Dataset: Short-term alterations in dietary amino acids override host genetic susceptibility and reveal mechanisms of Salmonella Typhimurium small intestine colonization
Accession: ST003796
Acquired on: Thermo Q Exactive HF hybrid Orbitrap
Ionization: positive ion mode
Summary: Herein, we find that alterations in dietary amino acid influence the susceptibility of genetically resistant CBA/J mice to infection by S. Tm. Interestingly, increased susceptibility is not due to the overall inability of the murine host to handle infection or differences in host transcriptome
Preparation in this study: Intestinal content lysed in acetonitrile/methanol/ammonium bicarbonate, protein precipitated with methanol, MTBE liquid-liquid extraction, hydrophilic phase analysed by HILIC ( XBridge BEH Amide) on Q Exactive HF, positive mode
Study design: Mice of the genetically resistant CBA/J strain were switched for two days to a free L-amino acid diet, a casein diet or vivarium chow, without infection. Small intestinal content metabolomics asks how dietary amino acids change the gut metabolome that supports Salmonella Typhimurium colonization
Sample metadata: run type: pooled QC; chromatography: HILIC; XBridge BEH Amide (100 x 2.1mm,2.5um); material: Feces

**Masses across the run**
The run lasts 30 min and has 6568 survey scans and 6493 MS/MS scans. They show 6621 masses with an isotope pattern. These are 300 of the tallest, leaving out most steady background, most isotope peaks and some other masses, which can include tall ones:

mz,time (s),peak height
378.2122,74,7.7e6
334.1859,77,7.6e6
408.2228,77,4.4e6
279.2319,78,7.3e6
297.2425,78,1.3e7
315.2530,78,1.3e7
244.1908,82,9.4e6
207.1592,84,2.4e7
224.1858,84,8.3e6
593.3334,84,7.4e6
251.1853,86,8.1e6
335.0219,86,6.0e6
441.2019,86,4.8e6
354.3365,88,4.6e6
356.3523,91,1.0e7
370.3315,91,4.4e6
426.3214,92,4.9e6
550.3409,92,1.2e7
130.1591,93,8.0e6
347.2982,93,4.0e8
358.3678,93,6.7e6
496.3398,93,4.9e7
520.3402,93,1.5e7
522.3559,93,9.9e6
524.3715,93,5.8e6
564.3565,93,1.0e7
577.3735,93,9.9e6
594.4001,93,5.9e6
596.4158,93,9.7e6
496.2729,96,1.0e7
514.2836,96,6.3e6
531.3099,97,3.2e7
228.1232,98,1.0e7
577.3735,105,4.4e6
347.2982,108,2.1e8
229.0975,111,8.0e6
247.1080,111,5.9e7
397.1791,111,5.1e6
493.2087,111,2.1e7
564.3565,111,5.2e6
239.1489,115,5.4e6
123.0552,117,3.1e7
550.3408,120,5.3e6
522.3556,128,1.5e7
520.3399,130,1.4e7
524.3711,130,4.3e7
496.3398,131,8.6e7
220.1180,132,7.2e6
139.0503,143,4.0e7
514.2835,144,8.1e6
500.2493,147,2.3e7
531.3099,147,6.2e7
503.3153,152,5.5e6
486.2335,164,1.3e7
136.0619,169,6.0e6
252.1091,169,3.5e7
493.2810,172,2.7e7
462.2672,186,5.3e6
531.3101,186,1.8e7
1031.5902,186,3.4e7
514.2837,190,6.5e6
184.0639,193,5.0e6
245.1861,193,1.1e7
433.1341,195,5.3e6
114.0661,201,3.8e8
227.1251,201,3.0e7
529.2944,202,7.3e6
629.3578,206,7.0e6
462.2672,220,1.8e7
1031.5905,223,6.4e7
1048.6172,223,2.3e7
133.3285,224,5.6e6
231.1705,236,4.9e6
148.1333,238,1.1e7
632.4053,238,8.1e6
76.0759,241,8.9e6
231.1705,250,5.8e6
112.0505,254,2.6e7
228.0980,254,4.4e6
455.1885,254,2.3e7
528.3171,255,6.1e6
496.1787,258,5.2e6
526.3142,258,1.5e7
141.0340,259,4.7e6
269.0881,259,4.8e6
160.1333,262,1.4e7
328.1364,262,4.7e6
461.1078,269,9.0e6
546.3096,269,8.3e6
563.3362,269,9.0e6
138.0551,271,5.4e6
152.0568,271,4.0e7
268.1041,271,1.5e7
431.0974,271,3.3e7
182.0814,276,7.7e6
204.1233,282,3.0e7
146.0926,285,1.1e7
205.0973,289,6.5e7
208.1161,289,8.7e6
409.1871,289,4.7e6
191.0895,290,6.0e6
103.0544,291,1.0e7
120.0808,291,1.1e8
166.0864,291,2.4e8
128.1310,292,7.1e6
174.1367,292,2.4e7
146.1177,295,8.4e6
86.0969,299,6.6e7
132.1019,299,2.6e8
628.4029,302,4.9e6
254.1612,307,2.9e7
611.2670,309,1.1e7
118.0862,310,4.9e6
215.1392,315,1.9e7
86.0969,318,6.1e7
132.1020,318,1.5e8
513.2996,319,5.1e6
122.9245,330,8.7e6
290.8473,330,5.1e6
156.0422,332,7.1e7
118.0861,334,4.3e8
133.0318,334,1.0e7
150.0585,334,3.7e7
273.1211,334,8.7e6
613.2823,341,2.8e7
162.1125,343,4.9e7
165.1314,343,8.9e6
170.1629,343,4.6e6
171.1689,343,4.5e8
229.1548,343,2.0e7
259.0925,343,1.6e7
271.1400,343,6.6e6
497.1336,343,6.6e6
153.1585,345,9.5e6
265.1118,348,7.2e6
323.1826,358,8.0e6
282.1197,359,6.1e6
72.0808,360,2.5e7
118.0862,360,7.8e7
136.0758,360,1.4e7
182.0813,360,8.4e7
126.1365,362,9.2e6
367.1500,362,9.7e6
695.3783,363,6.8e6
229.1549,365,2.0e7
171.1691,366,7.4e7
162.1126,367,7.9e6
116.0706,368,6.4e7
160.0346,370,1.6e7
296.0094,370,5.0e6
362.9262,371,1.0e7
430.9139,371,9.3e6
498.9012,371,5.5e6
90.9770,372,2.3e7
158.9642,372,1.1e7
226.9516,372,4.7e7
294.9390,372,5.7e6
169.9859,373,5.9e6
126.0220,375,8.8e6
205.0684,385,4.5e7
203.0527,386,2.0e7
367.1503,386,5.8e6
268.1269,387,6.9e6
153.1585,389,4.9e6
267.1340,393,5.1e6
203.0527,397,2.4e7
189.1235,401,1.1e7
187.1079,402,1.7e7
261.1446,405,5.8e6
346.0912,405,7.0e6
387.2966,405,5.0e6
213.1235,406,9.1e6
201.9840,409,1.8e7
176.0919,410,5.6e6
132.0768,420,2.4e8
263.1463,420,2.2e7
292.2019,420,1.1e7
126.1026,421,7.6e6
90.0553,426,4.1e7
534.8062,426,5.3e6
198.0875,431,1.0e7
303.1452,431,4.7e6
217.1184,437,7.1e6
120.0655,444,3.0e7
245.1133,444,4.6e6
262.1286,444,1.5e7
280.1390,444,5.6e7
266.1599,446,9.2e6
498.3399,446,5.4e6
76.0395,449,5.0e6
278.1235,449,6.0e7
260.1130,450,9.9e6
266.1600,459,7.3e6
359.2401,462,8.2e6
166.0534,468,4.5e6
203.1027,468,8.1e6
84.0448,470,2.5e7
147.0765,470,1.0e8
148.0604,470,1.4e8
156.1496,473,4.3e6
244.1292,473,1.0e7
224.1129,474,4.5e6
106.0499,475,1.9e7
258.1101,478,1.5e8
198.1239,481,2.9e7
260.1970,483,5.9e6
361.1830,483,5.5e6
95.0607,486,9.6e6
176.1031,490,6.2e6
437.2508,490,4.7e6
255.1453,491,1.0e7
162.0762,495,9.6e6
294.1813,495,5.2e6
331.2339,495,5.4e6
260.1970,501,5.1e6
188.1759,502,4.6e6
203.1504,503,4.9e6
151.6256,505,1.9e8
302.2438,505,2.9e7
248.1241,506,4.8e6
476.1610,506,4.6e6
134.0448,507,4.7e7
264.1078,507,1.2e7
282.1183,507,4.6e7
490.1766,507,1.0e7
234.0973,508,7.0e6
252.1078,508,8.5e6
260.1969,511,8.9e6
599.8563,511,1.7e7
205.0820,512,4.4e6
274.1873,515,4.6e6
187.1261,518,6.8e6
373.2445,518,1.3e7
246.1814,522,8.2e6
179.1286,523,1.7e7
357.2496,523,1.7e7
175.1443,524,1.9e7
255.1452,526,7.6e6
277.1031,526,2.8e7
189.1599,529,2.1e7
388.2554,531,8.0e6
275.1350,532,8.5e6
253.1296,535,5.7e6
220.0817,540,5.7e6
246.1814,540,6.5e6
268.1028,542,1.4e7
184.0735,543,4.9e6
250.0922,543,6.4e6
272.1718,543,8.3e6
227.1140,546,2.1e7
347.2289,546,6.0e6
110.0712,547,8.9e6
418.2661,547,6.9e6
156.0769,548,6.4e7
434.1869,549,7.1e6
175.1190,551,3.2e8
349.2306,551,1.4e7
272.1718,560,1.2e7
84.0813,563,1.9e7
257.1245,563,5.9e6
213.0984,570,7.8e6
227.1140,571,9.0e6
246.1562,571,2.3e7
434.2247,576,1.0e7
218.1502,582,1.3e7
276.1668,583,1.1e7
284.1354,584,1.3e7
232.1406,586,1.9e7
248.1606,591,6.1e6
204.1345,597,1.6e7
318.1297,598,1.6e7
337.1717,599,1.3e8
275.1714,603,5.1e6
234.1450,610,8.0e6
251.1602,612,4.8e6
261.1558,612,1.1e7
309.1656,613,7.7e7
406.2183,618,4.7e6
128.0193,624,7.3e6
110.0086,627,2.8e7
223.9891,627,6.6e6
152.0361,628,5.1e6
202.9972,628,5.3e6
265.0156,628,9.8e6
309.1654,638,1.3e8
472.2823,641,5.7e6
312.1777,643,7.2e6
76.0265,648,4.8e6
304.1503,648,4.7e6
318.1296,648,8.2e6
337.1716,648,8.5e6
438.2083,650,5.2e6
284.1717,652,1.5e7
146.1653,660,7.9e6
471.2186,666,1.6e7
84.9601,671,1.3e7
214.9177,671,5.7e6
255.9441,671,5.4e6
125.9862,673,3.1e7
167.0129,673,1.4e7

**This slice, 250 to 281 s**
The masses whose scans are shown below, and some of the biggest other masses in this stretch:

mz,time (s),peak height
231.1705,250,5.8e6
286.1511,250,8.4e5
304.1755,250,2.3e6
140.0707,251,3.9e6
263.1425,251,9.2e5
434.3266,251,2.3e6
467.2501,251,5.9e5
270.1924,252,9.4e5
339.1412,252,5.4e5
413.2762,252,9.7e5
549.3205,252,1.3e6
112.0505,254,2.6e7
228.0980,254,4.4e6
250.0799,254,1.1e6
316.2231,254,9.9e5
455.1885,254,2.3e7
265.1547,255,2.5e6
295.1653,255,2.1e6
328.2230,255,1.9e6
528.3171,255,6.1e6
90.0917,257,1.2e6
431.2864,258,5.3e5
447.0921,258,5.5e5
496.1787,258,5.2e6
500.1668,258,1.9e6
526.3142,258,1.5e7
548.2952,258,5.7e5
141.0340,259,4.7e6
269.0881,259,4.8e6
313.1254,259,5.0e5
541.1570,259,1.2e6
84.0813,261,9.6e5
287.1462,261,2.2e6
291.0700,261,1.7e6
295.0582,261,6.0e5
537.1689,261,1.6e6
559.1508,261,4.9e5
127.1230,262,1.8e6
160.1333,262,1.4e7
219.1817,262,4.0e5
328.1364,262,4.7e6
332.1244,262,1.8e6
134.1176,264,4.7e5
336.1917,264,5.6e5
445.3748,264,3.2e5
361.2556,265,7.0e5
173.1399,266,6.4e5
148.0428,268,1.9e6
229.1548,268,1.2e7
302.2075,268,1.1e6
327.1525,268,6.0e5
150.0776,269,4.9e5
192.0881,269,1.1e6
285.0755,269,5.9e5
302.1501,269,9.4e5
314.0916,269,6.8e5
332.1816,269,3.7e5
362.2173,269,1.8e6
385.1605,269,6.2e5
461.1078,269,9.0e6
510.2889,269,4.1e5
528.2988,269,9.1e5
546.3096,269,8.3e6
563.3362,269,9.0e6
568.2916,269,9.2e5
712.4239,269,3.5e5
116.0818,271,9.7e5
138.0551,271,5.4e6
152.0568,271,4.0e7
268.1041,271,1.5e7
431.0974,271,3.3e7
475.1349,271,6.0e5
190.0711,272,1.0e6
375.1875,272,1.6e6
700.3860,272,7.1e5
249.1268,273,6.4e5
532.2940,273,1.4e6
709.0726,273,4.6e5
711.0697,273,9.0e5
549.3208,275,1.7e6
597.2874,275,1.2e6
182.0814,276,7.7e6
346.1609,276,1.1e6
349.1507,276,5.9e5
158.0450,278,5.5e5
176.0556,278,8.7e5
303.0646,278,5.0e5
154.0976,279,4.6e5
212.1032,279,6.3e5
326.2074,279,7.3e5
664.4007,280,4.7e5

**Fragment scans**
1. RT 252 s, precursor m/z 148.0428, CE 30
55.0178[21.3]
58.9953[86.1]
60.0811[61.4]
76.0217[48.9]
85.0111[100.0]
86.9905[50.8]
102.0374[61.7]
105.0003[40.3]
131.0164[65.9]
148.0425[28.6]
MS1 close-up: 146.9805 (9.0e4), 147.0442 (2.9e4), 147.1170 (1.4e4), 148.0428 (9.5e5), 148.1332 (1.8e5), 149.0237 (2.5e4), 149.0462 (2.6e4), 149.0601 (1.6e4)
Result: Composition C5H10NO2S+; not identified further. Class: Carboxylic acids and derivatives.
Peaks:
- 55.0178 C3H3O+ (C2H7NOS lost)
- 58.9953 C2H3S+ (C3H7NO2 lost)
- 60.0811 C3H10N+ (C2O2S lost)
- 76.0217 C2H6NS+ (C3H4O2 lost)
- 85.0111 C4H5S+ (CH5NO2 lost)
- 86.9905 C3H3OS+ (C2H7NO lost)
- 102.0374 C4H8NS+ (CH2O2 lost)
- 105.0003 C3H5O2S+ (C2H5N lost)
- 131.0164 C5H7O2S+ (NH3 lost)
- 148.0425 C5H10NO2S+ (precursor)

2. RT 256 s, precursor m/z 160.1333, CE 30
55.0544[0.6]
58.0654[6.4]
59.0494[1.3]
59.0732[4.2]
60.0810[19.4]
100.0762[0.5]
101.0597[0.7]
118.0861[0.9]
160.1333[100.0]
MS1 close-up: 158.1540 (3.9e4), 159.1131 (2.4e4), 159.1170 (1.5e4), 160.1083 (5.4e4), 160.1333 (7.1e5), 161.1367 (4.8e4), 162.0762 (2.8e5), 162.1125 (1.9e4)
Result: Composition C8H18NO2+; not identified further.
Peaks:
- 58.0654 C3H8N+
- 59.0494 C3H7O+
- 60.0810 C3H10N+
- 118.0861 C5H12NO2+ (C3H6 lost)
- 160.1333 C8H18NO2+ (precursor)

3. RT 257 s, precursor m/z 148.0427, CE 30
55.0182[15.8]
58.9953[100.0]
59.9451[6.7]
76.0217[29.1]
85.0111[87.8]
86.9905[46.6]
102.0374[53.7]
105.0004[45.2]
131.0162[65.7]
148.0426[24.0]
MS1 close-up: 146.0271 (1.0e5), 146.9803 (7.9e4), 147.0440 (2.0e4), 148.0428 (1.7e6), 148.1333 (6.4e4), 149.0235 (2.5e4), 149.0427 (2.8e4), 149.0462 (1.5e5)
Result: Composition C5H10NO2S+; not identified further. Class: Carboxylic acids and derivatives.
Peaks:
- 55.0182 C3H3O+ (C2H7NOS lost)
- 58.9953 C2H3S+ (C3H7NO2 lost)
- 76.0217 C2H6NS+ (C3H4O2 lost)
- 85.0111 C4H5S+ (CH5NO2 lost)
- 86.9905 C3H3OS+ (C2H7NO lost)
- 102.0374 C4H8NS+ (CH2O2 lost)
- 105.0004 C3H5O2S+ (C2H5N lost)
- 131.0162 C5H7O2S+ (NH3 lost)
- 148.0426 C5H10NO2S+ (precursor)

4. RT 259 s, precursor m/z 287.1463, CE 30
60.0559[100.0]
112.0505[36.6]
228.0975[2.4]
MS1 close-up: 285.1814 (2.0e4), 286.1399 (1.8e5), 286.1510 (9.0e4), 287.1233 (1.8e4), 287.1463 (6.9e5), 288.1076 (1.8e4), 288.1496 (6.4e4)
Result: Composition C10H19N6O4+; not identified further.
Peaks:
- 112.0505 C4H6N3O+

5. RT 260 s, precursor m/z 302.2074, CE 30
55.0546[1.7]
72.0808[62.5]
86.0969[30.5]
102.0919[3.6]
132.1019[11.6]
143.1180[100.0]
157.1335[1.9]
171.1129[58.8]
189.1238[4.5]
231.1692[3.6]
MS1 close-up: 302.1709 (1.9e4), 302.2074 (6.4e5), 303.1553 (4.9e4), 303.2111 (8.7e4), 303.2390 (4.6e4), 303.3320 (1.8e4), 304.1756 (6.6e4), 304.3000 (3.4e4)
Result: C14H28N3O4+; most likely C14H27N3O4 as [M+H]+. No structure assigned.
Peaks:
- 72.0808 C4H10N+
- 86.0969 C5H12N+
- 132.1019 C6H14NO2+
- 143.1180 C7H15N2O+
- 171.1129 C8H15N2O2+
- 189.1238 C8H17N2O3+
Possible structures for C14H27N3O4 [M+H]+ (probability):
- Ala-Val-Ile, CCC(C)C(NC(=O)C(NC(=O)C(C)N)C(C)C)C(=O)O (9%)
- Ala-Val-Leu, CC(C)CC(NC(=O)C(NC(=O)C(C)N)C(C)C)C(=O)O (9%)
- none of these (82%)

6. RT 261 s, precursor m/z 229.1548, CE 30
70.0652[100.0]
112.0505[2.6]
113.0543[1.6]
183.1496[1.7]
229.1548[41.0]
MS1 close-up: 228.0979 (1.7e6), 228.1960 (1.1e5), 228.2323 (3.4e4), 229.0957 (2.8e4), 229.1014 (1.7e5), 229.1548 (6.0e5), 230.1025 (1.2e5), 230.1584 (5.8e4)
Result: Tentatively Pro-ile, CCC(C)C(NC(=O)C1CCCN1)C(=O)O or a related isomer (C11H20N2O3, [M+H]+). Class: Carboxylic acids and derivatives.
Peaks:
- 70.0652 C4H8N+
- 229.1548 C11H21N2O3+ (precursor)
Possible structures for C11H20N2O3 [M+H]+ (probability):
- Pro-ile, CCC(C)C(NC(=O)C1CCCN1)C(=O)O (38%)
- none of these (62%)

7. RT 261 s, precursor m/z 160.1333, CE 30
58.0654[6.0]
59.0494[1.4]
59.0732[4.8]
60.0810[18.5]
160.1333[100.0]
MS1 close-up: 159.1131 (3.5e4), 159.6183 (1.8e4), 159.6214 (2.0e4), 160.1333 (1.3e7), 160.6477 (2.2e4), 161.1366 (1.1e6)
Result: Composition C8H18NO2+; not identified further.
Peaks:
- 58.0654 C3H8N+
- 59.0494 C3H7O+
- 60.0810 C3H10N+
- 160.1333 C8H18NO2+ (precursor)

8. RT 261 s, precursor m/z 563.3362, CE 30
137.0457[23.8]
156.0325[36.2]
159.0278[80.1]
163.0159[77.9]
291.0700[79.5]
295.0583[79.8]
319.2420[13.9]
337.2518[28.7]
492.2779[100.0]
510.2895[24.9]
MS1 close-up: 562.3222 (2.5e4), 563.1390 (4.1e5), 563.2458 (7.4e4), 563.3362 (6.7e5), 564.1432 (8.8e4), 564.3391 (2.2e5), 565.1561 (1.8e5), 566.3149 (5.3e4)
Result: Tentatively CC(CCC(=O)NC(CO)CS(=O)(=O)O)C1CCC2C3C(O)CC4CC(O)CCC4(C)C3CC(O)C12C or a related isomer (C27H47NO8S, [M+NH4]+).

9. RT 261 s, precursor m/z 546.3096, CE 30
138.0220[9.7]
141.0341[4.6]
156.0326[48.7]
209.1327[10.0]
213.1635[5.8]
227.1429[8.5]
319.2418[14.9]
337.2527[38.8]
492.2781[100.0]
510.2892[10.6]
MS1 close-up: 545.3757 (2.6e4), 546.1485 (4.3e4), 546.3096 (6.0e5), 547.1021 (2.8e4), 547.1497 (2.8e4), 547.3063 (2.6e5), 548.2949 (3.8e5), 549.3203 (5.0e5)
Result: Appears at about the same time as scan 8, and together they fit one molecule, C27H47NO8S, as [M+NH4]+ there and [M+H]+ here. The ion is then C27H48NO8S+.
Peaks:
- 138.0220 C3H8NO3S+
- 156.0326 C3H10NO4S+
- 209.1327 C16H17+
- 213.1635 C16H21+
- 227.1429 C16H19O+
- 319.2418 C24H31+
- 337.2527 C24H33O+
- 492.2781 C27H42NO5S+ (3 H2O lost)
- 510.2892 C27H44NO6S+ (2 H2O lost)
Possible structures for C27H47NO8S [M+H]+ (probability):
- CC(CCC(=O)NC(CO)CS(=O)(=O)O)C1CCC2C3C(O)CC4CC(O)CCC4(C)C3CC(O)C12C (45%)
- CC(CCC(=O)NCC(O)CS(=O)(=O)O)C1CCC2C3C(O)CC4CC(O)CCC4(C)C3CC(O)C12C (in silico) (7%)
- none of these (48%)

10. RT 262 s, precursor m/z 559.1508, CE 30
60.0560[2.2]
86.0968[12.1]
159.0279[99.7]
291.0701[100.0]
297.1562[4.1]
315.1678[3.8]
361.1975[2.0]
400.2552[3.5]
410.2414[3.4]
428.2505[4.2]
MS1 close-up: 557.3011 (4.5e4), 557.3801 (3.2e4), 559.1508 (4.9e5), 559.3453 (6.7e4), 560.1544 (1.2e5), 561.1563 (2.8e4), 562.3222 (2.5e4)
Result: Composition C20H24N8NaO10+; not identified further. Class: Purine nucleosides.
Peaks:
- 86.0968 C5H12N+
- 159.0279 C5H4N4NaO+
- 291.0701 C10H12N4NaO5+
- 297.1562 C13H21N4O4+

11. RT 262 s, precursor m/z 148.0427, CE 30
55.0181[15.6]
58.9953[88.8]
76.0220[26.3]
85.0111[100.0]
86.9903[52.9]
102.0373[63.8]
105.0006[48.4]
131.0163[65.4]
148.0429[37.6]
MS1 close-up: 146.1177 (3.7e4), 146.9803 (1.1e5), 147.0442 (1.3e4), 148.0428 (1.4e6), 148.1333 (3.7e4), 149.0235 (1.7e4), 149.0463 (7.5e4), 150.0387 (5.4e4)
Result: Composition C5H10NO2S+; not identified further. Class: Carboxylic acids and derivatives.
Peaks:
- 55.0181 C3H3O+ (C2H7NOS lost)
- 58.9953 C2H3S+ (C3H7NO2 lost)
- 76.0220 C2H6NS+ (C3H4O2 lost)
- 85.0111 C4H5S+ (CH5NO2 lost)
- 86.9903 C3H3OS+ (C2H7NO lost)
- 102.0373 C4H8NS+ (CH2O2 lost)
- 105.0006 C3H5O2S+ (C2H5N lost)
- 131.0163 C5H7O2S+ (NH3 lost)
- 148.0429 C5H10NO2S+ (precursor)

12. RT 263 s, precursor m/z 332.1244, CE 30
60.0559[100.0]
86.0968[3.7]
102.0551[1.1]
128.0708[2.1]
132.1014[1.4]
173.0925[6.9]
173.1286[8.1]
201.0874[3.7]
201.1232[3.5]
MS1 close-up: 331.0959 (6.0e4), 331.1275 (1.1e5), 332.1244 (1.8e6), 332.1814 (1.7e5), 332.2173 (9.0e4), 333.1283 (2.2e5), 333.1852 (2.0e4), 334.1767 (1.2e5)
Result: Formula C16H17N3O5 ([M+H]+), rings plus double bonds: 10. No structure assigned.
Peaks:
- 173.0925 C7H13N2O3+

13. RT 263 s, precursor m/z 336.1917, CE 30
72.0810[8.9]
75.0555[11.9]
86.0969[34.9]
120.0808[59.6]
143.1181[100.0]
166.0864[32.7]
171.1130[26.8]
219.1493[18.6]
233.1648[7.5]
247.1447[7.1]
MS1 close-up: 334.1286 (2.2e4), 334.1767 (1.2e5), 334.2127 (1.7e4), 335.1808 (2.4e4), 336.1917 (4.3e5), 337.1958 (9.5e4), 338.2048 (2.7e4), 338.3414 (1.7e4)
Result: C17H26N3O4+; most likely C17H25N3O4 as [M+H]+. No structure assigned.
Peaks:
- 72.0810 C4H10N+
- 75.0555 C2H7N2O+
- 86.0969 C5H12N+
- 120.0808 C8H10N+
- 143.1181 C7H15N2O+
- 166.0864 C9H12NO2+
- 171.1130 C8H15N2O2+
- 219.1493 C13H19N2O+
- 233.1648 C14H21N2O+
- 247.1447 C14H19N2O2+ (C3H7NO2 lost)
Possible structures for C17H25N3O4 [M+H]+ (probability):
- Gly-Leu-Phe, CC(C)CC(NC(=O)CN)C(=O)NC(Cc1ccccc1)C(=O)O (20%)
- Leu-Gly-Phe, CC(C)CC(N)C(=O)NCC(=O)NC(Cc1ccccc1)C(=O)O (5%)
- Val-Ala-Phe, CC(NC(=O)C(N)C(C)C)C(=O)NC(Cc1ccccc1)C(=O)O (4%)
- none of these (71%)

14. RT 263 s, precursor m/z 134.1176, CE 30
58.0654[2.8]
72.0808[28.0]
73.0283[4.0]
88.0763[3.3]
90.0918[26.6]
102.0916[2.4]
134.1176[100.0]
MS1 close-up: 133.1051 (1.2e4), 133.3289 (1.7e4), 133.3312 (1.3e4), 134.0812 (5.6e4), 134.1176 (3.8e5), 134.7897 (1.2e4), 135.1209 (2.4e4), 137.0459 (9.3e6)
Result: Composition C6H16NO2+; not identified further. Class: Organonitrogen compounds.
Peaks:
- 58.0654 C3H8N+ (C3H8O2 lost)
- 72.0808 C4H10N+ (C2H6O2 lost)
- 73.0283 C3H5O2+
- 88.0763 C4H10NO+ (C2H6O lost)
- 90.0918 C4H12NO+ (C2H4O lost)
- 102.0916 C5H12NO+ (CH4O lost)
- 134.1176 C6H16NO2+ (precursor)

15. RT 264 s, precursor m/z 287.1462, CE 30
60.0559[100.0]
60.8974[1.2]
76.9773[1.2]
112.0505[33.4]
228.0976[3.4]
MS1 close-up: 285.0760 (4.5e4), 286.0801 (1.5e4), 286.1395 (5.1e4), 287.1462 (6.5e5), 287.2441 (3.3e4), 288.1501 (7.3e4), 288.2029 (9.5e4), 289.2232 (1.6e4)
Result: Composition C10H19N6O4+; not identified further.
Peaks:
- 112.0505 C4H6N3O+

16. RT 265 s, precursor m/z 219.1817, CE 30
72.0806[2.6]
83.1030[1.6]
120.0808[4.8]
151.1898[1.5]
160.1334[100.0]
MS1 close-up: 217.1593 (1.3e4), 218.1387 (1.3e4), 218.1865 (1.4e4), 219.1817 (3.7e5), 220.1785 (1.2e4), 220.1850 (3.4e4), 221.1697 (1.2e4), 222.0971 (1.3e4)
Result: Formula candidates: C9H23N4O2+ 0.83. The first would be C9H22N4O2 as [M+H]+. If C9H23N4O2+: peaks explained: 160.1334 C8H18NO2+, 120.0808 C8H10N+. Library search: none.

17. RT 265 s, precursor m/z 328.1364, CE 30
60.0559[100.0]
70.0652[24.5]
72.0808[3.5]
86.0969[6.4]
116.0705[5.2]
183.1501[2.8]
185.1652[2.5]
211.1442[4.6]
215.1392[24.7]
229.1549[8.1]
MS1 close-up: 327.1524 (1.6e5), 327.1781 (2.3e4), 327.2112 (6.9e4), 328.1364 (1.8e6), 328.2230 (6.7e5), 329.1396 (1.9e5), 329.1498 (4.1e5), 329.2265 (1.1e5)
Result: Small ions: 116.0705 C5H10NO2+, 86.0969 C5H12N+, 70.0652 C4H8N+. Often a marker: 70.0652 (proline immonium); isomers are possible. No formula scored well. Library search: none.

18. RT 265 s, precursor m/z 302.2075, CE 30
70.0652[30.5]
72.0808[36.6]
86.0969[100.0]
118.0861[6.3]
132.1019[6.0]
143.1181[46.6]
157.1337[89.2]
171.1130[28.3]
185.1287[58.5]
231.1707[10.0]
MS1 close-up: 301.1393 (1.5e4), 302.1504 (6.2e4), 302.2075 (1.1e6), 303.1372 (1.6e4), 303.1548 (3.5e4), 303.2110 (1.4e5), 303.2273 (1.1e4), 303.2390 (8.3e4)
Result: C14H28N3O4+; most likely C14H27N3O4 as [M+H]+. No structure assigned.
Peaks:
- 70.0652 C4H8N+
- 72.0808 C4H10N+
- 86.0969 C5H12N+
- 118.0861 C5H12NO2+
- 132.1019 C6H14NO2+
- 143.1181 C7H15N2O+
- 157.1337 C8H17N2O+
- 171.1130 C8H15N2O2+
- 185.1287 C9H17N2O2+
- 231.1707 C11H23N2O3+ (C3H5NO lost)

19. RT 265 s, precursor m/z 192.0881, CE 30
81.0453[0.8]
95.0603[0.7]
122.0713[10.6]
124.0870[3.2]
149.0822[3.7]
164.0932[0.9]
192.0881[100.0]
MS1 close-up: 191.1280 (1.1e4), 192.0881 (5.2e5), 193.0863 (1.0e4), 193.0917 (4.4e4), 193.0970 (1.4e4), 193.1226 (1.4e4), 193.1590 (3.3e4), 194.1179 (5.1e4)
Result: C8H10N5O+; most likely C8H9N5O as [M+H]+. No structure assigned.
Peaks:
- 81.0453 C4H5N2+
- 95.0603 C5H7N2+ (C3H3N3O lost)
- 122.0713 C6H8N3+ (C2H2N2O lost)
- 124.0870 C6H10N3+ (C2N2O lost)
- 149.0822 C7H9N4+ (HNCO lost)
- 164.0932 C7H10N5+ (CO lost)
- 192.0881 C8H10N5O+ (precursor)
Possible structures for C8H9N5O [M+H]+ (probability):
- 2-amino-6,7-dimethyl-4-hydroxypteridine, Cc1nc2nc(N)[nH]c(=O)c2nc1C (18%)
- 4-imino-6,7-dimethyl-4aH-pteridin-2-one, CC1=NC2=NC(=O)NC(=N)C2N=C1C (6%)
- none of these (76%)

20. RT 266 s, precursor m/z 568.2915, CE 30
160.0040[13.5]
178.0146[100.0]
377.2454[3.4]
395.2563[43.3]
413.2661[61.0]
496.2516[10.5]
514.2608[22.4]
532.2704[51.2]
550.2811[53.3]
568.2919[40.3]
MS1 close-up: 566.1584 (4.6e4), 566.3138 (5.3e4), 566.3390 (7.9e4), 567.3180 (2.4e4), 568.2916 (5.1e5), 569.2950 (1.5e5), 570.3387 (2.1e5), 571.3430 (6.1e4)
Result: Elutes with scan 8, and together they fit one molecule, C27H47NO8S, as [M+NH4]+ there and [M+Na]+ here. Tentatively CC(CCC(=O)NC(CO)CS(=O)(=O)O)C1CCC2C3C(O)CC4CC(O)CCC4(C)C3CC(O)C12C (C27H47NO8S, [M+Na]+). Class: Steroids and steroid derivatives.
Peaks:
- 413.2661 C24H38NaO4+
- 550.2811 C27H45NNaO7S+ (H2O lost)
- 568.2919 C27H47NNaO8S+ (precursor)
Possible structures for C27H47NO8S [M+Na]+ (probability):
- CC(CCC(=O)NC(CO)CS(=O)(=O)O)C1CCC2C3C(O)CC4CC(O)CCC4(C)C3CC(O)C12C (70%)
- none of these (30%)

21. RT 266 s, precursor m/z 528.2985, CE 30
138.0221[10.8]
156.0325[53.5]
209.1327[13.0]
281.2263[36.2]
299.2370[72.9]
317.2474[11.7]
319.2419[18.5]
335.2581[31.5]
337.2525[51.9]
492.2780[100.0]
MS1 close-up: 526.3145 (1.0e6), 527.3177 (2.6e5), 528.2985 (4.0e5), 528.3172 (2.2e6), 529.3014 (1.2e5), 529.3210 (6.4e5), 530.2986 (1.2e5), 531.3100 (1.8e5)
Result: Comes out with scan 8, and together they fit one molecule, C27H47NO8S, as [M+NH4]+ there and [M+H-H2O]+ here. That would make the ion C27H46NO7S+.
Peaks:
- 138.0221 C3H8NO3S+
- 156.0325 C3H10NO4S+
- 209.1327 C16H17+
- 281.2263 C21H29+
- 299.2370 C21H31O+
- 317.2474 C21H33O2+
- 319.2419 C24H31+
- 335.2581 C21H35O3+
- 337.2525 C24H33O+
- 492.2780 C27H42NO5S+ (2 H2O lost)
Possible structures for C27H47NO8S [M+H-H2O]+ (probability):
- CC(CCC(=O)NC(CO)CS(=O)(=O)O)C1CCC2C3C(O)CC4CC(O)CCC4(C)C3CC(O)C12C (32%)
- CC(CCC(=O)NCC(O)CS(=O)(=O)O)C1CCC2C3C(O)CC4CC(O)CCC4(C)C3CC(O)C12C (in silico) (4%)
- none of these (64%)

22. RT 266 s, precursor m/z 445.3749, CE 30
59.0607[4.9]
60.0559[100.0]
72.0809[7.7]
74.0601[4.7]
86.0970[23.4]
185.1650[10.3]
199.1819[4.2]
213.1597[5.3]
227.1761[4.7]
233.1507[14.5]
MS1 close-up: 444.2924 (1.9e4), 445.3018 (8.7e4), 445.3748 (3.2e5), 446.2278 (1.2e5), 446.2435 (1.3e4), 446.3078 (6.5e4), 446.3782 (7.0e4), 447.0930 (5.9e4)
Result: Formula candidates: C23H49N4O4+ 0.89. The first would be C23H48N4O4 as [M+H]+. If C23H49N4O4+: assigned ions: 233.1507 C10H21N2O4+, 227.1761 C12H23N2O2+, 213.1597 C11H21N2O2+, 185.1650 C10H21N2O+, 86.0970 C5H12N+, 74.0601 C3H8NO+, 72.0809 C4H10N+, 59.0607 C2H7N2+. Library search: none.

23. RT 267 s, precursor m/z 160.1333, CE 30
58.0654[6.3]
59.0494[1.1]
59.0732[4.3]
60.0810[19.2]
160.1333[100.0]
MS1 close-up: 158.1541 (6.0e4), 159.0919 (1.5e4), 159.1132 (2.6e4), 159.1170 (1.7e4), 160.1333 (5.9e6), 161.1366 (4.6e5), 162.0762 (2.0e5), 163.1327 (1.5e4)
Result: Composition C8H18NO2+; not identified further.
Peaks:
- 58.0654 C3H8N+
- 59.0494 C3H7O+
- 60.0810 C3H10N+
- 160.1333 C8H18NO2+ (precursor)

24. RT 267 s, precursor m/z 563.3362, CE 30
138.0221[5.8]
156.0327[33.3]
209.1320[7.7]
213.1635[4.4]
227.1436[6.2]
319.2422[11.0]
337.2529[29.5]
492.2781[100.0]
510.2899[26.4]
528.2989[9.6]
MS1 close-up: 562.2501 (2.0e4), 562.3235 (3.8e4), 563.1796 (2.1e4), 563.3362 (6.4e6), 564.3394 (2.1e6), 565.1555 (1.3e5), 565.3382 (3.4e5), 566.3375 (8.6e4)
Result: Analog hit: Cys-CA | CC(CCC(=O)NC(CS)C(=O)O)C1CCC2C3C(O)CC4CC(O)CCC4(C)C3CC(O)C12C | [M+NH4]+ | delta +34.0055 | +H2O2. 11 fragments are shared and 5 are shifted. So [M+NH4]+ of C27H47NO8S. Probably two hydroxyls across a double bond; the site is not known. Treat the relationship as a lead only.
Peaks:
- 156.0327 C3H10NO4S+
- 213.1635 C16H21+
- 227.1436 C16H19O+
- 492.2781 C27H42NO5S+
- 510.2899 C27H44NO6S+ (2 H2O + NH3 lost)
- 528.2989 C27H46NO7S+ (H2O + NH3 lost)

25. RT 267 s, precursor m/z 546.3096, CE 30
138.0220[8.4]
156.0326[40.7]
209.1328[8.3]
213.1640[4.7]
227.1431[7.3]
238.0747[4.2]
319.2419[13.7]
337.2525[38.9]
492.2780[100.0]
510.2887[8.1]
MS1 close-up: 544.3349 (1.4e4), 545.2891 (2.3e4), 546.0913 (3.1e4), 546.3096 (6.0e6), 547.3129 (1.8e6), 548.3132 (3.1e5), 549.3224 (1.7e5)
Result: Comes out with scan 8, and the two masses fit one molecule, C27H47NO8S, as [M+NH4]+ there and [M+H]+ here. That would make the ion C27H48NO8S+.
Peaks:
- 156.0326 C3H10NO4S+
- 209.1328 C16H17+
- 213.1640 C16H21+
- 227.1431 C16H19O+
- 238.0747 C8H16NO5S+
- 319.2419 C24H31+
- 337.2525 C24H33O+
- 492.2780 C27H42NO5S+ (3 H2O lost)
- 510.2887 C27H44NO6S+ (2 H2O lost)

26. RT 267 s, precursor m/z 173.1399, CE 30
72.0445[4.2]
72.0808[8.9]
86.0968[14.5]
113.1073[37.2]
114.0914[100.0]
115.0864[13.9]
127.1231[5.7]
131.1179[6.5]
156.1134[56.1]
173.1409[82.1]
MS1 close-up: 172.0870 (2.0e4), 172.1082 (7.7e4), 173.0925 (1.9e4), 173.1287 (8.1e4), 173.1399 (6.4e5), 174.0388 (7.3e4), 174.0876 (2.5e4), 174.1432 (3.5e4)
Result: Level 3: C7H16N4O | [M+H]+ | Acetylagmatine or isomer | CC(=O)NCCCCN=C(N)N.
Peaks:
- 113.1073 C6H13N2+ (CH4N2O lost)
- 114.0914 C6H12NO+ (CH5N3 lost)
- 115.0864 C5H11N2O+ (C2H6N2 lost)
- 131.1179 C6H15N2O+ (CH2N2 lost)
- 156.1134 C7H14N3O+ (NH3 lost)
- 173.1409 C7H17N4O+ (precursor)

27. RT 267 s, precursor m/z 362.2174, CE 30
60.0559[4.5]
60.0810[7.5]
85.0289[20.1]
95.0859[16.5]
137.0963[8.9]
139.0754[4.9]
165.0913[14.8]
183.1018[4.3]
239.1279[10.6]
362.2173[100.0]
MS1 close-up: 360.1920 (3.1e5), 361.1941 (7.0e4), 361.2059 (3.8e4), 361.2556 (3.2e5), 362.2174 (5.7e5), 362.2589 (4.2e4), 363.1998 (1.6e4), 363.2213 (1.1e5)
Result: [M+H]+ of CAR 10:1;O3, C17H31NO7.
Peaks:
- 60.0810 C3H10N+
- 85.0289 C4H5O2+
- 95.0859 C7H11+
- 137.0963 C9H13O+
- 139.0754 C8H11O2+
- 165.0913 C10H13O2+
- 183.1018 C10H15O3+
- 362.2173 C17H32NO7+ (precursor)

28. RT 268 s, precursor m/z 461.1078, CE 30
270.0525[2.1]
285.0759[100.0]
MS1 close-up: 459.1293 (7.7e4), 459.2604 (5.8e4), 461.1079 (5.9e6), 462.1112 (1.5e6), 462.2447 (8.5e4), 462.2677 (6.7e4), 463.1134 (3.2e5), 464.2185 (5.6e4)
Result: Composition C22H21O11+; not identified further.
Peaks:
- 285.0759 C16H13O5+

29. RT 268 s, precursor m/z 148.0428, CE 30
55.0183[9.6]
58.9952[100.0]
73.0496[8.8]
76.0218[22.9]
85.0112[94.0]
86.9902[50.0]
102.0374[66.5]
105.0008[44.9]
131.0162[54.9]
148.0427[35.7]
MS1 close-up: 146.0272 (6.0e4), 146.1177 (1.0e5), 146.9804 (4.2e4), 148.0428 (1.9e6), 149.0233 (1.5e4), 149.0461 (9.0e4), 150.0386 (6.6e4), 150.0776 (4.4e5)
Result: Composition C5H10NO2S+; not identified further. Class: Carboxylic acids and derivatives.
Peaks:
- 55.0183 C3H3O+ (C2H7NOS lost)
- 58.9952 C2H3S+ (C3H7NO2 lost)
- 76.0218 C2H6NS+ (C3H4O2 lost)
- 85.0112 C4H5S+ (CH5NO2 lost)
- 86.9902 C3H3OS+ (C2H7NO lost)
- 102.0374 C4H8NS+ (CH2O2 lost)
- 105.0008 C3H5O2S+ (C2H5N lost)
- 131.0162 C5H7O2S+ (NH3 lost)
- 148.0427 C5H10NO2S+ (precursor)

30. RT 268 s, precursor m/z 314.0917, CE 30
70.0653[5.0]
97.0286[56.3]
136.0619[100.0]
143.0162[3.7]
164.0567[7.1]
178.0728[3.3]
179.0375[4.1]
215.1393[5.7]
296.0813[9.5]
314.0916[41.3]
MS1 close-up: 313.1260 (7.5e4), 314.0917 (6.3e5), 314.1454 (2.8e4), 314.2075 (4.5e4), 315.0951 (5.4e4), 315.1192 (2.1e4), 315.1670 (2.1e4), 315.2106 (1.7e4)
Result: Level 3: C11H15N5O4S | [M+H]+ | 5'-Deoxy-5'-(methylsulfinyl)adenosine or isomer | CS(=O)CC1OC(n2cnc3c(N)ncnc32)C(O)C1O. (5'-deoxyribonucleosides).
Peaks:
- 70.0653 C4H8N+
- 97.0286 C5H5O2+
- 136.0619 C5H6N5+
- 143.0162 C6H7O2S+
- 164.0567 C6H6N5O+
- 178.0728 C7H8N5O+
- 314.0916 C11H16N5O4S+ (precursor)

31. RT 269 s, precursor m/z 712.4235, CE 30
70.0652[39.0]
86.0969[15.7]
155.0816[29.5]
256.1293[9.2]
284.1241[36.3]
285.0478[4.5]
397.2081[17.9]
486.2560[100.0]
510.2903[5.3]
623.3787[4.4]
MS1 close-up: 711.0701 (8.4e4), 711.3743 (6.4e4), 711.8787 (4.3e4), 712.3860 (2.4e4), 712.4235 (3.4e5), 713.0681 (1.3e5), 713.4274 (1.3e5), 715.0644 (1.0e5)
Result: C33H58N7O10+; most likely C33H57N7O10 as [M+H]+. No structure assigned.
Peaks:
- 70.0652 C4H8N+
- 86.0969 C5H12N+
- 155.0816 C7H11N2O2+
- 256.1293 C11H18N3O4+
- 284.1241 C12H18N3O5+
- 285.0478 C9H9N4O7+
- 486.2560 C21H36N5O8+

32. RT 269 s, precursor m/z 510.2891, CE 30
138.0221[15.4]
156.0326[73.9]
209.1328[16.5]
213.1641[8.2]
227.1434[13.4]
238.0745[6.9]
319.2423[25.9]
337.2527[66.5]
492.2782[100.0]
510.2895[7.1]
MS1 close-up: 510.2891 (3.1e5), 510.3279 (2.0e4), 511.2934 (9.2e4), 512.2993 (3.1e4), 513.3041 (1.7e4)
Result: Appears at about the same time as scan 8, and the two masses fit one molecule, C27H47NO8S, as [M+NH4]+ there and [M+H-2H2O]+ here. The ion is then C27H44NO6S+.
Peaks:
- 138.0221 C3H8NO3S+
- 156.0326 C3H10NO4S+
- 209.1328 C16H17+
- 213.1641 C16H21+
- 227.1434 C16H19O+
- 238.0745 C8H16NO5S+
- 319.2423 C24H31+
- 337.2527 C24H33O+
- 492.2782 C27H42NO5S+ (H2O lost)
- 510.2895 C27H44NO6S+ (precursor)

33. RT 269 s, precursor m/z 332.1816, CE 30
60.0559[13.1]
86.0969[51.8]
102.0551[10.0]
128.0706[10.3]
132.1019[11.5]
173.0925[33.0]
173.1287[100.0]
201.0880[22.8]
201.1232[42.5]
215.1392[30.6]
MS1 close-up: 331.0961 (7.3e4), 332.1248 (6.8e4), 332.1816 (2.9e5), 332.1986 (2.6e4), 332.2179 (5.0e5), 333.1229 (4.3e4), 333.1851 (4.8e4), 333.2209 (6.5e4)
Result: C14H26N3O6+; most likely C14H25N3O6 as [M+H]+. No structure assigned.
Peaks:
- 86.0969 C5H12N+
- 102.0551 C4H8NO2+
- 128.0706 C6H10NO2+
- 132.1019 C6H14NO2+
- 173.0925 C7H13N2O3+
- 173.1287 C8H17N2O2+
- 201.0880 C8H13N2O4+
- 201.1232 C9H17N2O3+
- 215.1392 C10H19N2O3+

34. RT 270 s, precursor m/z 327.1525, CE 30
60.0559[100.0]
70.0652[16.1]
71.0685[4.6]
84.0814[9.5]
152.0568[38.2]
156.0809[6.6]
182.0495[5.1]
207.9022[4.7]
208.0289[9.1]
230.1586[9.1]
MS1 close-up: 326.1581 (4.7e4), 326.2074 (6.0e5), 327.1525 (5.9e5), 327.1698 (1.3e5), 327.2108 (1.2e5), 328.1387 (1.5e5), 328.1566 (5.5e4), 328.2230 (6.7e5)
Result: Small ions: 156.0809 C11H10N+, 70.0652 C4H8N+. Often a marker: 70.0652 (proline immonium); isomers are possible. No formula scored well. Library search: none.

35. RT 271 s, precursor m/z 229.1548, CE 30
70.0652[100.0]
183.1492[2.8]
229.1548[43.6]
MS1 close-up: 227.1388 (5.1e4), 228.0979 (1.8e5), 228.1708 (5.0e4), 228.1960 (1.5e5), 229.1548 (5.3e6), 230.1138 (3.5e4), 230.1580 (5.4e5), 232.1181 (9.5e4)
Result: C11H21N2O3+; most likely C11H20N2O3 as [M+H]+. No structure assigned. Class: Carboxylic acids and derivatives.
Peaks:
- 70.0652 C4H8N+
- 229.1548 C11H21N2O3+ (precursor)
Possible structures for C11H20N2O3 [M+H]+ (probability):
- Pro-ile, CCC(C)C(NC(=O)C1CCCN1)C(=O)O (25%)
- none of these (75%)

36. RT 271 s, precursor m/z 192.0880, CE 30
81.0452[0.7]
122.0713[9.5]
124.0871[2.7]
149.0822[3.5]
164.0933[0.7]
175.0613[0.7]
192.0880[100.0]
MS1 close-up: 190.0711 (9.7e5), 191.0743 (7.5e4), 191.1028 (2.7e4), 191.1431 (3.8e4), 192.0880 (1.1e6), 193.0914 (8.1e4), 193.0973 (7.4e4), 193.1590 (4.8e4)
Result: C8H10N5O+; most likely C8H9N5O as [M+H]+. No structure assigned.
Peaks:
- 81.0452 C4H5N2+
- 122.0713 C6H8N3+ (C2H2N2O lost)
- 124.0871 C6H10N3+ (C2N2O lost)
- 149.0822 C7H9N4+ (HNCO lost)
- 164.0933 C7H10N5+ (CO lost)
- 175.0613 C8H7N4O+ (NH3 lost)
- 192.0880 C8H10N5O+ (precursor)
Possible structures for C8H9N5O [M+H]+ (probability):
- 2-amino-6,7-dimethyl-4-hydroxypteridine, Cc1nc2nc(N)[nH]c(=O)c2nc1C (18%)
- 4-imino-6,7-dimethyl-4aH-pteridin-2-one, CC1=NC2=NC(=O)NC(=N)C2N=C1C (6%)
- none of these (76%)

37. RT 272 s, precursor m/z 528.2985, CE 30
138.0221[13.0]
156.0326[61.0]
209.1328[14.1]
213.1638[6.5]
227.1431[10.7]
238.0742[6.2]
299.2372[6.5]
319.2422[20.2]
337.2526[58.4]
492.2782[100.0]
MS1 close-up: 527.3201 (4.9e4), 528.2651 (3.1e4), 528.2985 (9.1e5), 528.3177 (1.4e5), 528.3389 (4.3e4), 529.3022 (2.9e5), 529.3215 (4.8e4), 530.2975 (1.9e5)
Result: Appears at about the same time as scan 8, and the two masses fit one molecule, C27H47NO8S, as [M+NH4]+ there and [M+H-H2O]+ here. That would make the ion C27H46NO7S+.
Peaks:
- 156.0326 C3H10NO4S+
- 209.1328 C16H17+
- 213.1638 C16H21+
- 227.1431 C16H19O+
- 238.0742 C8H16NO5S+
- 319.2422 C24H31+
- 337.2526 C24H33O+
- 492.2782 C27H42NO5S+ (2 H2O lost)

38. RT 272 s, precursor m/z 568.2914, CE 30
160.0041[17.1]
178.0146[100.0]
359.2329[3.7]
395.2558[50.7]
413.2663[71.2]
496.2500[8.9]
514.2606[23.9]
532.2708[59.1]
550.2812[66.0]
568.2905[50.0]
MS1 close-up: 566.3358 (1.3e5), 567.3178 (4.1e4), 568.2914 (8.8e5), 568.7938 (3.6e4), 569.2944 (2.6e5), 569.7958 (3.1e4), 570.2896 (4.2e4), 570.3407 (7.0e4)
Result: Appears at about the same time as scan 8, and together they fit one molecule, C27H47NO8S, as [M+NH4]+ there and [M+Na]+ here. Tentatively CC(CCC(=O)NC(CO)CS(=O)(=O)O)C1CCC2C3C(O)CC4CC(O)CCC4(C)C3CC(O)C12C (C27H47NO8S, [M+Na]+). Class: Steroids and steroid derivatives.
Peaks:
- 160.0041 C3H7NNaO3S+
- 413.2663 C24H38NaO4+
- 550.2812 C27H45NNaO7S+ (H2O lost)
- 568.2905 C27H47NNaO8S+ (precursor)
Possible structures for C27H47NO8S [M+Na]+ (probability):
- CC(CCC(=O)NC(CO)CS(=O)(=O)O)C1CCC2C3C(O)CC4CC(O)CCC4(C)C3CC(O)C12C (70%)
- none of these (30%)

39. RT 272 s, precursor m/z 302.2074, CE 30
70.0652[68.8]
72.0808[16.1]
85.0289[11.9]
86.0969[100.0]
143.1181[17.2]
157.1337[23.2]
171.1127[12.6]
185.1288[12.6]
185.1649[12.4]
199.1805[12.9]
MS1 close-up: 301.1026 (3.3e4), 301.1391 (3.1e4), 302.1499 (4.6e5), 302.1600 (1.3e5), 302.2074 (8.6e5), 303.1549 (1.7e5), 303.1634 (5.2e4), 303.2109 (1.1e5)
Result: C14H28N3O4+; most likely C14H27N3O4 as [M+H]+. No structure assigned.
Peaks:
- 70.0652 C4H8N+
- 72.0808 C4H10N+
- 85.0289 C4H5O2+
- 86.0969 C5H12N+
- 143.1181 C7H15N2O+
- 157.1337 C8H17N2O+
- 171.1127 C8H15N2O2+
- 185.1288 C9H17N2O2+
- 185.1649 C10H21N2O+
- 199.1805 C11H23N2O+

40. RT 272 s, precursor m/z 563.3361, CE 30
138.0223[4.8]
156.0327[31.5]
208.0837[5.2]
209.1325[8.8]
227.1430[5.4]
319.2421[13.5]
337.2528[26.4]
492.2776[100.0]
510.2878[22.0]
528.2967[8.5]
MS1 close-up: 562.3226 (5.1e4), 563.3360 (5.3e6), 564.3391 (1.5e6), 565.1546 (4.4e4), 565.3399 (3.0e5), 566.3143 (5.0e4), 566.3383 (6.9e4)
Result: Level 3: related to the [M+NH4]+ ion of Cys-CA, CC(CCC(=O)NC(CS)C(=O)O)C1CCC2C3C(O)CC4CC(O)CCC4(C)C3CC(O)C12C, with +H2O2 (+34.0055 Da). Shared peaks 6, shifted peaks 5. So [M+NH4]+ of C27H47NO8S. The formula is firmer than the structure.
Peaks:
- 156.0327 C3H10NO4S+
- 227.1430 C16H19O+
- 492.2776 C27H42NO5S+
- 510.2878 C27H44NO6S+ (2 H2O + NH3 lost)

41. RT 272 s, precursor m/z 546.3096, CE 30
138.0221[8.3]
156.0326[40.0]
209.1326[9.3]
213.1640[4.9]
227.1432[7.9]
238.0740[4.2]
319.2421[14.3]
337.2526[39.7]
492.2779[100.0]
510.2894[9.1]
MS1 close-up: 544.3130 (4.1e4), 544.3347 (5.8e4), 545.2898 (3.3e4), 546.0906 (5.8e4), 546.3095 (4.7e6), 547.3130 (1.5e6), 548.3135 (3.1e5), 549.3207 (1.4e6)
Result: Elutes with scan 8, and together they fit one molecule, C27H47NO8S, as [M+NH4]+ there and [M+H]+ here. So this ion is probably C27H48NO8S+.
Peaks:
- 138.0221 C3H8NO3S+
- 156.0326 C3H10NO4S+
- 209.1326 C16H17+
- 213.1640 C16H21+
- 227.1432 C16H19O+
- 238.0740 C8H16NO5S+
- 319.2421 C24H31+
- 337.2526 C24H33O+
- 492.2779 C27H42NO5S+ (3 H2O lost)
- 510.2894 C27H44NO6S+ (2 H2O lost)
Possible structures for C27H47NO8S [M+H]+ (probability):
- CC(CCC(=O)NC(CO)CS(=O)(=O)O)C1CCC2C3C(O)CC4CC(O)CCC4(C)C3CC(O)C12C (45%)
- CC(CCC(=O)NCC(O)CS(=O)(=O)O)C1CCC2C3C(O)CC4CC(O)CCC4(C)C3CC(O)C12C (in silico) (7%)
- none of these (48%)

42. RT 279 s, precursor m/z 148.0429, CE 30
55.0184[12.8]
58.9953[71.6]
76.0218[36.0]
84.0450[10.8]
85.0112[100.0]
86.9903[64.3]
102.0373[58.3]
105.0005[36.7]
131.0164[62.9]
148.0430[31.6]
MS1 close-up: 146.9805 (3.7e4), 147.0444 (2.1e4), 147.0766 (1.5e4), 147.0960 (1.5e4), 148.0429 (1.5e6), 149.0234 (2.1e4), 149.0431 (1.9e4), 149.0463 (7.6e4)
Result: Composition C5H10NO2S+; not identified further. Class: Carboxylic acids and derivatives.
Peaks:
- 55.0184 C3H3O+ (C2H7NOS lost)
- 58.9953 C2H3S+ (C3H7NO2 lost)
- 76.0218 C2H6NS+ (C3H4O2 lost)
- 84.0450 C4H6NO+ (CH4OS lost)
- 85.0112 C4H5S+ (CH5NO2 lost)
- 86.9903 C3H3OS+ (C2H7NO lost)
- 102.0373 C4H8NS+ (CH2O2 lost)
- 105.0005 C3H5O2S+ (C2H5N lost)
- 131.0164 C5H7O2S+ (NH3 lost)
- 148.0430 C5H10NO2S+ (precursor)

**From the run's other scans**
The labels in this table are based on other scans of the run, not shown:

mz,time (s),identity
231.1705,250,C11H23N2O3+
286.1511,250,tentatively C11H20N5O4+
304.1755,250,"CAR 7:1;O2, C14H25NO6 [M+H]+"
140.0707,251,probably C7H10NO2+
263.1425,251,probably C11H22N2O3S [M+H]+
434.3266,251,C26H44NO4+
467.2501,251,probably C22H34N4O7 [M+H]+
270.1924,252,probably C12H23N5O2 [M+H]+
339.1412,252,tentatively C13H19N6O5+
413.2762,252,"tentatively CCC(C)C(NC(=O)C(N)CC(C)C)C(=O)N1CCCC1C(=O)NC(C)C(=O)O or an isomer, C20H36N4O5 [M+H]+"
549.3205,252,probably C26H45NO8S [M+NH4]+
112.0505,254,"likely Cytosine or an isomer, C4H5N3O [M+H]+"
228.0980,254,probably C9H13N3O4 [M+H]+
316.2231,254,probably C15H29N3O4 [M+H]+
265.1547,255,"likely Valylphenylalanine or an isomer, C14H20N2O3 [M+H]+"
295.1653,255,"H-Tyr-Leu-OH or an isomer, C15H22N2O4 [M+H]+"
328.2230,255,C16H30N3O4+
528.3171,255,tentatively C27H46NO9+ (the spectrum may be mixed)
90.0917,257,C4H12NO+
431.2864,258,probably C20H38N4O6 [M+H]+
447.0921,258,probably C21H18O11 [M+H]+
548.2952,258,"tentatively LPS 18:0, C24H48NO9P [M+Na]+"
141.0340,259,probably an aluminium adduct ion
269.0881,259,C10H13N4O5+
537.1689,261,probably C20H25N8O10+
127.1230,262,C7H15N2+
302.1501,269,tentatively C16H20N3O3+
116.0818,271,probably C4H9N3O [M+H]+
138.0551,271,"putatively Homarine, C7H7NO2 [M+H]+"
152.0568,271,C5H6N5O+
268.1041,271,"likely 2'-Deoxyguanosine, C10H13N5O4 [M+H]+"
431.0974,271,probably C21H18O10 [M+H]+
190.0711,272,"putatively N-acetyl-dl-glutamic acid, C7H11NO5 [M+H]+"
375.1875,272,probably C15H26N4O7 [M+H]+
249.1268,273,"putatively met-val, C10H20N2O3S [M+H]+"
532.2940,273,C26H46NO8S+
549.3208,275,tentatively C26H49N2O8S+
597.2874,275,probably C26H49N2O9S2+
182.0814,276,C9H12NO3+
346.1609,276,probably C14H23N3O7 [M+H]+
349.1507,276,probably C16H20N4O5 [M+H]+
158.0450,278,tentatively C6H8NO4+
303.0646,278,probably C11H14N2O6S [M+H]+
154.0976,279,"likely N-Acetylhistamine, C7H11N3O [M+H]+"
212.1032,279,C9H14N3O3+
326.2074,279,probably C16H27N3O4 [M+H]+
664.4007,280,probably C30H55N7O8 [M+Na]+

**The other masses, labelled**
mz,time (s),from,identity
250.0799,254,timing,probably [M+Na]+ of the molecule that gives 228.0980 (C9H13N3O4)
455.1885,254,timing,probably [2M+H]+ of the molecule that gives 228.0980 (C9H13N3O4)
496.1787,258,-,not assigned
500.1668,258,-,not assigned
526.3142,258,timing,probably [M+H]+ of the molecule that gives 548.2952 (tentatively LPS 18:0)
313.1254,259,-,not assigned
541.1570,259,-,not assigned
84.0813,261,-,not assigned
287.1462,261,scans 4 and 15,C10H19N6O4+
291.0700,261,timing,probably [M+Na]+ of the molecule that gives 269.0881 (C10H12N4O5)
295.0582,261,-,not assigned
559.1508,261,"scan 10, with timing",probably [2M+Na]+ of the molecule that gives 269.0881 (C10H12N4O5)
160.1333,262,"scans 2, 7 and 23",C8H18NO2+
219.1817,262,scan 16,not assigned
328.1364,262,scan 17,not assigned
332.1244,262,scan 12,probably C16H17N3O5 [M+H]+
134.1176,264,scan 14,C6H16NO2+
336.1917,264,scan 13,probably C17H25N3O4 [M+H]+
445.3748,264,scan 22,not assigned
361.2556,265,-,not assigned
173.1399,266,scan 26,"tentatively Acetylagmatine or an isomer, C7H16N4O [M+H]+"
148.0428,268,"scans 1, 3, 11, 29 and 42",C5H10NO2S+
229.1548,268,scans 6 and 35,"tentatively Pro-ile or an isomer, C11H20N2O3 [M+H]+"
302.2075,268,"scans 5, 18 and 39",probably C14H27N3O4 [M+H]+
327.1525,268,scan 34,not assigned
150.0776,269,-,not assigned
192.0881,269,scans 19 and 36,probably C8H9N5O [M+H]+
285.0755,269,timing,probably an in-source fragment of the molecule that gives 461.1078 (C22H21O11+)
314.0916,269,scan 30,"tentatively 5'-Deoxy-5'-(methylsulfinyl)adenosine or an isomer, C11H15N5O4S [M+H]+"
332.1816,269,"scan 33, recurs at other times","probably C14H25N3O6 [M+H]+ (perhaps background, or a peak's tail)"
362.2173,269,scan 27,"CAR 10:1;O3, C17H31NO7 [M+H]+"
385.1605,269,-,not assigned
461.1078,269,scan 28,C22H21O11+
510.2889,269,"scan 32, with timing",probably [M+H-2H2O]+ of the molecule that gives 563.3362 (C27H47NO8S)
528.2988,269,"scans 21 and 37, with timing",probably [M+H-H2O]+ of the molecule that gives 563.3362 (C27H47NO8S)
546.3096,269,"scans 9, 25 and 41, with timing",probably [M+H]+ of the molecule that gives 563.3362 (C27H47NO8S)
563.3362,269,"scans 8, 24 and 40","tentatively CC(CCC(=O)NC(CO)CS(=O)(=O)O)C1CCC2C3C(O)CC4CC(O)CCC4(C)C3CC(O)C12C or an isomer, C27H47NO8S [M+NH4]+"
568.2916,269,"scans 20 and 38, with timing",probably [M+Na]+ of the molecule that gives 563.3362 (C27H47NO8S)
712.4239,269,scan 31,probably C33H57N7O10 [M+H]+
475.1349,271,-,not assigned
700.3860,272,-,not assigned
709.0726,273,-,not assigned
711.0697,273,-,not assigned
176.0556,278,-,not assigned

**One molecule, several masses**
- At 254 s, 3 masses probably come from one molecule, C9H13N3O4: 228.0980 [M+H]+, 250.0799 [M+Na]+ and 455.1885 [2M+H]+.
- At 258 s, 2 masses probably come from one molecule, tentatively LPS 18:0 (C24H48NO9P): 548.2952 [M+Na]+ and 526.3142 [M+H]+.
- At 259 s, 3 masses probably come from one molecule, C10H12N4O5: 269.0881 [M+H]+, 291.0700 [M+Na]+ and 559.1508 [2M+Na]+.
- At 269 s, 5 masses probably come from one molecule, tentatively CC(CCC(=O)NC(CO)CS(=O)(=O)O)C1CCC2C3C(O)CC4CC(O)CCC4(C)C3CC(O)C12C or an isomer (C27H47NO8S): 563.3362 [M+NH4]+, 546.3096 [M+H]+, 568.2916 [M+Na]+, 528.2988 [M+H-H2O]+ and 510.2889 [M+H-2H2O]+.